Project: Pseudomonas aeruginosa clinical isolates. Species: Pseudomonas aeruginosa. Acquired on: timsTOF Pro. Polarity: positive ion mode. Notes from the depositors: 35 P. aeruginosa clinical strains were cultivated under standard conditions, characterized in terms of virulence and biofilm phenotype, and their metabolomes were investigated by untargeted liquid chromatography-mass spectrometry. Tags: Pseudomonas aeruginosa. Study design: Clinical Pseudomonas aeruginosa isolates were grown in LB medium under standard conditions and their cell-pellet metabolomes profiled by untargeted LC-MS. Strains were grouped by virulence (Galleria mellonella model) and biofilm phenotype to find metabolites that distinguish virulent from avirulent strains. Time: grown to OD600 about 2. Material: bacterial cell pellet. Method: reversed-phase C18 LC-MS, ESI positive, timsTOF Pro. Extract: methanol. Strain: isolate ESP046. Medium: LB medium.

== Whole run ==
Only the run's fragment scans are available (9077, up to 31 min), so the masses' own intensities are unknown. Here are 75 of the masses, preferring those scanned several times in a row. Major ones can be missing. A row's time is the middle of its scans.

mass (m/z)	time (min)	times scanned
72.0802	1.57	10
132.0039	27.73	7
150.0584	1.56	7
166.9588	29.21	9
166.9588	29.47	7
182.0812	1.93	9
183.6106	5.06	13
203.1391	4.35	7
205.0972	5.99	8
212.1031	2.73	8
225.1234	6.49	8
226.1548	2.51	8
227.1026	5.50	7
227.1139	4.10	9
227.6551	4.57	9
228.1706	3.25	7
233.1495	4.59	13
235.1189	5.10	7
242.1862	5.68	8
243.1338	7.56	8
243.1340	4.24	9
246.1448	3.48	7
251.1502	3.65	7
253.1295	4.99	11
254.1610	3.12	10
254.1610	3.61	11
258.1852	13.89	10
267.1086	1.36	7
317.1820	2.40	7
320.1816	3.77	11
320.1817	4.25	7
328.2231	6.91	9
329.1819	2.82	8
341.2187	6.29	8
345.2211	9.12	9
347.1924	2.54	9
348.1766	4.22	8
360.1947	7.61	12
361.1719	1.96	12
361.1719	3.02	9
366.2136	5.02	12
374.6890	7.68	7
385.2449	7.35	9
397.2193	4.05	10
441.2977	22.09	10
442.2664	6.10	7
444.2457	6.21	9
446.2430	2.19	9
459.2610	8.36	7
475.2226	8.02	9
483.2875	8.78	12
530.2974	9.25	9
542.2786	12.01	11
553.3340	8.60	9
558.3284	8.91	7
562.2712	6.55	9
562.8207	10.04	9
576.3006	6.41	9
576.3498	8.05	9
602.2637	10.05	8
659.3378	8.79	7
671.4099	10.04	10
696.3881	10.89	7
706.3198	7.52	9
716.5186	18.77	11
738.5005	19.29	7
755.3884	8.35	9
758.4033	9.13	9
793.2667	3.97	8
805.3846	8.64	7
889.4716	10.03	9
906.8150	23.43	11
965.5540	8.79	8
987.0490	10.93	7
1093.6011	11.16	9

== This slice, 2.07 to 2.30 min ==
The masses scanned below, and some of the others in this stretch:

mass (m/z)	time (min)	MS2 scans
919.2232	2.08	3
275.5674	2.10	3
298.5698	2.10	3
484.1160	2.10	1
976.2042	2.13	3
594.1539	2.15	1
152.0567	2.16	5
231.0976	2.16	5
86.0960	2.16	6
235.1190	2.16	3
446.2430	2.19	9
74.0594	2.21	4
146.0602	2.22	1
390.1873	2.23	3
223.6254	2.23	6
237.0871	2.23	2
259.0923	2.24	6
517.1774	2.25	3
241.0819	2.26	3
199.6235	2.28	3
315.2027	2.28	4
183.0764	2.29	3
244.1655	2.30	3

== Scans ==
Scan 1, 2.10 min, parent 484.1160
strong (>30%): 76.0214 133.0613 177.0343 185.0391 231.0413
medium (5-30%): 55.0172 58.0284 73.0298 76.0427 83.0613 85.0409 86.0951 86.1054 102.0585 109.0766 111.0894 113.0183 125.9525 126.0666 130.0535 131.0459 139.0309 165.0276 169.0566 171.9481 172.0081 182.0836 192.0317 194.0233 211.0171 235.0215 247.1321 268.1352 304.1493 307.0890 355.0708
Low-mass fragments fit 126.0666 C5H8N3O+, 109.0766 C6H9N2+, 58.0284 C2H4NO+, 55.0172 C3H3O+.

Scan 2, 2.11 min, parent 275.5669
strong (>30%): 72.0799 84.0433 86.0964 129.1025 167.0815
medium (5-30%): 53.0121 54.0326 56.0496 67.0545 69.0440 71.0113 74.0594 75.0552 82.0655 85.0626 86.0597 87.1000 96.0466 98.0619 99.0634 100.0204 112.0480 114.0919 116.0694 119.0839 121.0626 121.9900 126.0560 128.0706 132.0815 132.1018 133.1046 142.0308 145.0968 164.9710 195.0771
Low-mass fragments fit 75.0552 C2H7N2O+, 74.0594 C3H8NO+, 67.0545 C5H7+, 56.0496 C3H6N+.

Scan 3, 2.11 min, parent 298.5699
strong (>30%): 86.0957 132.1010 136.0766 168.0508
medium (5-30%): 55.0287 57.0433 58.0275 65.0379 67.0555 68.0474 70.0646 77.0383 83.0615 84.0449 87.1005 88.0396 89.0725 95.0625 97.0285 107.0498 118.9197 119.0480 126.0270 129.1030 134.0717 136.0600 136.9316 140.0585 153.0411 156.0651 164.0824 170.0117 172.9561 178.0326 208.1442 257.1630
Low-mass fragments fit 97.0285 C5H5O2+, 88.0396 C3H6NO2+, 84.0449 C4H6NO+, 77.0383 C6H5+, 70.0646 C4H8N+, 55.0287 C2H3N2+. Often a marker: 84.0449 (glutamate or glutamine fragment); isomers are possible.

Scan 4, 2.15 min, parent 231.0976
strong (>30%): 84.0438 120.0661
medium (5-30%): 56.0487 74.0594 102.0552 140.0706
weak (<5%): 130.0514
The ion is C9H15N2O5+. Confidence 1.00.
Possible structures (probability):
  CC(O)C(NC(=O)C1CCC(=O)N1)C(=O)O as [M+H]+, p=25%
  Glu-Thr, CC(O)C(NC(=O)C(N)CCC(=O)O)C(=O)O as [M+H-H2O]+, p=20%
  gamma-glutamylthreonine, CC(O)C(NC(=O)CCC(N)C(=O)O)C(=O)O as [M+H-H2O]+, p=4%
  something else, p=51%
Assigned peaks:
  56.0487 C3H6N+ (C6H9NO5 lost)
  74.0594 C3H8NO+ (C6H7NO4 lost)
  84.0438 C4H6NO+ (C5H9NO4 lost)
  102.0552 C4H8NO2+ (C5H7NO3 lost)
  120.0661 C4H10NO3+ (C5H5NO2 lost)
  140.0706 C7H10NO2+ (C2H5NO3 lost)

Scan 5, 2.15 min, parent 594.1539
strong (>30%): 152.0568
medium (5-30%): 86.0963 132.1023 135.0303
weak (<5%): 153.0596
Tentative composition C19H29N7O13P+. Confidence 0.83.
Assigned peaks:
  86.0963 C5H12N+
  132.1023 C6H14NO2+
  135.0303 C5H3N4O+
  152.0568 C5H6N5O+

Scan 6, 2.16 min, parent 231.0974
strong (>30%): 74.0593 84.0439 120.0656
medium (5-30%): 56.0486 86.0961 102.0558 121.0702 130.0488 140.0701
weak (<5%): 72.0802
The ion is C9H15N2O5+. Confidence 1.00.
Possible structures (probability):
  CC(O)C(NC(=O)C1CCC(=O)N1)C(=O)O as [M+H]+, p=25%
  Glu-Thr, CC(O)C(NC(=O)C(N)CCC(=O)O)C(=O)O as [M+H-H2O]+, p=20%
  gamma-glutamylthreonine, CC(O)C(NC(=O)CCC(N)C(=O)O)C(=O)O as [M+H-H2O]+, p=4%
  something else, p=51%
Assigned peaks:
  56.0486 C3H6N+ (C6H9NO5 lost)
  72.0802 C4H10N+ (C5H5NO5 lost)
  74.0593 C3H8NO+ (C6H7NO4 lost)
  84.0439 C4H6NO+ (C5H9NO4 lost)
  86.0961 C5H12N+ (C4H3NO5 lost)
  102.0558 C4H8NO2+ (C5H7NO3 lost)
  120.0656 C4H10NO3+ (C5H5NO2 lost)
  140.0701 C7H10NO2+ (C2H5NO3 lost)

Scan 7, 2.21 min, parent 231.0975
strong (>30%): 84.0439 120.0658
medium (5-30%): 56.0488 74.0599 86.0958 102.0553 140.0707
The ion is C9H15N2O5+. Confidence 1.00.
Possible structures (probability):
  CC(O)C(NC(=O)C1CCC(=O)N1)C(=O)O as [M+H]+, p=25%
  Glu-Thr, CC(O)C(NC(=O)C(N)CCC(=O)O)C(=O)O as [M+H-H2O]+, p=20%
  gamma-glutamylthreonine, CC(O)C(NC(=O)CCC(N)C(=O)O)C(=O)O as [M+H-H2O]+, p=4%
  something else, p=51%
Assigned peaks:
  56.0488 C3H6N+ (C6H9NO5 lost)
  74.0599 C3H8NO+ (C6H7NO4 lost)
  84.0439 C4H6NO+ (C5H9NO4 lost)
  86.0958 C5H12N+ (C4H3NO5 lost)
  102.0553 C4H8NO2+ (C5H7NO3 lost)
  120.0658 C4H10NO3+ (C5H5NO2 lost)
  140.0707 C7H10NO2+ (C2H5NO3 lost)

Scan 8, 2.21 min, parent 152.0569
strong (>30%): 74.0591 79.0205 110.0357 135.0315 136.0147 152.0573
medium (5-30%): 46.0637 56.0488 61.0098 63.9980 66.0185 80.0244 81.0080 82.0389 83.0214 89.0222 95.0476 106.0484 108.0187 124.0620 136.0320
The ion is C5H6N5O+.

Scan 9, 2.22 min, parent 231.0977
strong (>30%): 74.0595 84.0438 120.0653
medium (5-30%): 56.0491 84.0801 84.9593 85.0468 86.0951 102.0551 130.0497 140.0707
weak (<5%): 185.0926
The ion is C9H15N2O5+. Confidence 1.00.
Possible structures (probability):
  CC(O)C(NC(=O)C1CCC(=O)N1)C(=O)O as [M+H]+, p=25%
  Glu-Thr, CC(O)C(NC(=O)C(N)CCC(=O)O)C(=O)O as [M+H-H2O]+, p=20%
  gamma-glutamylthreonine, CC(O)C(NC(=O)CCC(N)C(=O)O)C(=O)O as [M+H-H2O]+, p=4%
  something else, p=51%
Assigned peaks:
  56.0491 C3H6N+ (C6H9NO5 lost)
  74.0595 C3H8NO+ (C6H7NO4 lost)
  84.0438 C4H6NO+ (C5H9NO4 lost)
  84.0801 C5H10N+ (C4H5NO5 lost)
  102.0551 C4H8NO2+ (C5H7NO3 lost)
  120.0653 C4H10NO3+ (C5H5NO2 lost)
  130.0497 C5H8NO3+ (C4H7NO2 lost)
  140.0707 C7H10NO2+ (C2H5NO3 lost)
  185.0926 C8H13N2O3+ (CH2O2 lost)

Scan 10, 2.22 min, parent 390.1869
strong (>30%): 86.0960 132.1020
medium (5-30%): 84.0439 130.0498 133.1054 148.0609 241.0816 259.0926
[M+H]+ of C16H27N3O8; a weak lead is Glu-Glu-Ile, CCC(C)C(NC(=O)C(CCC(=O)O)NC(=O)C(N)CCC(=O)O)C(=O)O or something close to it. Confidence 0.50.
Possible structures for C16H27N3O8 [M+H]+ (probability):
  Glu-Glu-Ile, CCC(C)C(NC(=O)C(CCC(=O)O)NC(=O)C(N)CCC(=O)O)C(=O)O, p=30%
  Glu-Glu-Leu, CC(C)CC(NC(=O)C(CCC(=O)O)NC(=O)C(N)CCC(=O)O)C(=O)O, p=10%
  Glu-Ile-Glu, CCC(C)C(NC(=O)C(N)CCC(=O)O)C(=O)NC(CCC(=O)O)C(=O)O, p=3%
  something else, p=57%
Assigned peaks:
  84.0439 C4H6NO+
  86.0960 C5H12N+
  130.0498 C5H8NO3+
  132.1020 C6H14NO2+
  148.0609 C5H10NO4+
  241.0816 C10H13N2O5+ (C6H15NO3 lost)
  259.0926 C10H15N2O6+ (C6H13NO2 lost)

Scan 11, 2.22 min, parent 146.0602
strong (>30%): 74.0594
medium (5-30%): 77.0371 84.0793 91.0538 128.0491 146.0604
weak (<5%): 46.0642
The ion is C9H8NO+. This scan alone may not settle the call.

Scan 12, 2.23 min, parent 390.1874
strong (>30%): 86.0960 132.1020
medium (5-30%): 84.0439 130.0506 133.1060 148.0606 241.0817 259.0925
[M+H]+ of C16H27N3O8; a weak lead is Glu-Glu-Ile, CCC(C)C(NC(=O)C(CCC(=O)O)NC(=O)C(N)CCC(=O)O)C(=O)O or something close to it. Confidence 0.50.
Possible structures for C16H27N3O8 [M+H]+ (probability):
  Glu-Glu-Ile, CCC(C)C(NC(=O)C(CCC(=O)O)NC(=O)C(N)CCC(=O)O)C(=O)O, p=30%
  Glu-Glu-Leu, CC(C)CC(NC(=O)C(CCC(=O)O)NC(=O)C(N)CCC(=O)O)C(=O)O, p=10%
  Glu-Ile-Glu, CCC(C)C(NC(=O)C(N)CCC(=O)O)C(=O)NC(CCC(=O)O)C(=O)O, p=3%
  something else, p=57%
Assigned peaks:
  84.0439 C4H6NO+
  86.0960 C5H12N+
  130.0506 C5H8NO3+
  132.1020 C6H14NO2+
  148.0606 C5H10NO4+
  241.0817 C10H13N2O5+ (C6H15NO3 lost)
  259.0925 C10H15N2O6+ (C6H13NO2 lost)

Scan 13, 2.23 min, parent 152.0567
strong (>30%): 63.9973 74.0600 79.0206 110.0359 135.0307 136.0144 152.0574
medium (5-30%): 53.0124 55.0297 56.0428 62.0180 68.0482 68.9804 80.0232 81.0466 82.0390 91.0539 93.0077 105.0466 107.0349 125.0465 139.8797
The ion is C5H6N5O+. This scan alone may not settle the call.

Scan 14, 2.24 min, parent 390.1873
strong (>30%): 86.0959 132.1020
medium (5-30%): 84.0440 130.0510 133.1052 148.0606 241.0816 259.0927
[M+H]+ of C16H27N3O8; a weak lead is Glu-Glu-Ile, CCC(C)C(NC(=O)C(CCC(=O)O)NC(=O)C(N)CCC(=O)O)C(=O)O or something close to it. Confidence 0.50.
Possible structures for C16H27N3O8 [M+H]+ (probability):
  Glu-Glu-Ile, CCC(C)C(NC(=O)C(CCC(=O)O)NC(=O)C(N)CCC(=O)O)C(=O)O, p=30%
  Glu-Glu-Leu, CC(C)CC(NC(=O)C(CCC(=O)O)NC(=O)C(N)CCC(=O)O)C(=O)O, p=10%
  Glu-Ile-Glu, CCC(C)C(NC(=O)C(N)CCC(=O)O)C(=O)NC(CCC(=O)O)C(=O)O, p=3%
  something else, p=57%
Assigned peaks:
  84.0440 C4H6NO+
  86.0959 C5H12N+
  132.1020 C6H14NO2+
  148.0606 C5H10NO4+
  241.0816 C10H13N2O5+ (C6H15NO3 lost)
  259.0927 C10H15N2O6+ (C6H13NO2 lost)

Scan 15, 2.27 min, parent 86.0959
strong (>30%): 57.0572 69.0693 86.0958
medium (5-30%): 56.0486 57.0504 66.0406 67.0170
Mass differences fit NH3 to 69.0693. Low-mass fragments fit 69.0693 C5H9+.

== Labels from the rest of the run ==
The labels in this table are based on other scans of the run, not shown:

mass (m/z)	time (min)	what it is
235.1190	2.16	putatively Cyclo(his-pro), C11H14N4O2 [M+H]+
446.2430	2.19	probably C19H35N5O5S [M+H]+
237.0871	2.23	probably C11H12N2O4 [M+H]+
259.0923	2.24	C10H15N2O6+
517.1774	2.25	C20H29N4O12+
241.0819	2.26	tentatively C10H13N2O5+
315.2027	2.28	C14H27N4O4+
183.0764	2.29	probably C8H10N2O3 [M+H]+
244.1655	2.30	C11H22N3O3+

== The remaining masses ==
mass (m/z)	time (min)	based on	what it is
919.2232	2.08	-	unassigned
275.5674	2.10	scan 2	unassigned
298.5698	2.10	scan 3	unassigned
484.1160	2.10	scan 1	unassigned
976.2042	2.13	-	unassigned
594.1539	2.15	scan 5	tentatively C19H29N7O13P+
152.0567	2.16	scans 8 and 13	probably C5H6N5O+
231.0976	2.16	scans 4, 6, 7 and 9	C9H15N2O5+
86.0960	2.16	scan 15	unassigned
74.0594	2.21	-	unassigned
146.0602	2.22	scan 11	probably C9H8NO+
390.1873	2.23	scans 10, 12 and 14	tentatively Glu-Glu-Ile or an isomer, C16H27N3O8 [M+H]+
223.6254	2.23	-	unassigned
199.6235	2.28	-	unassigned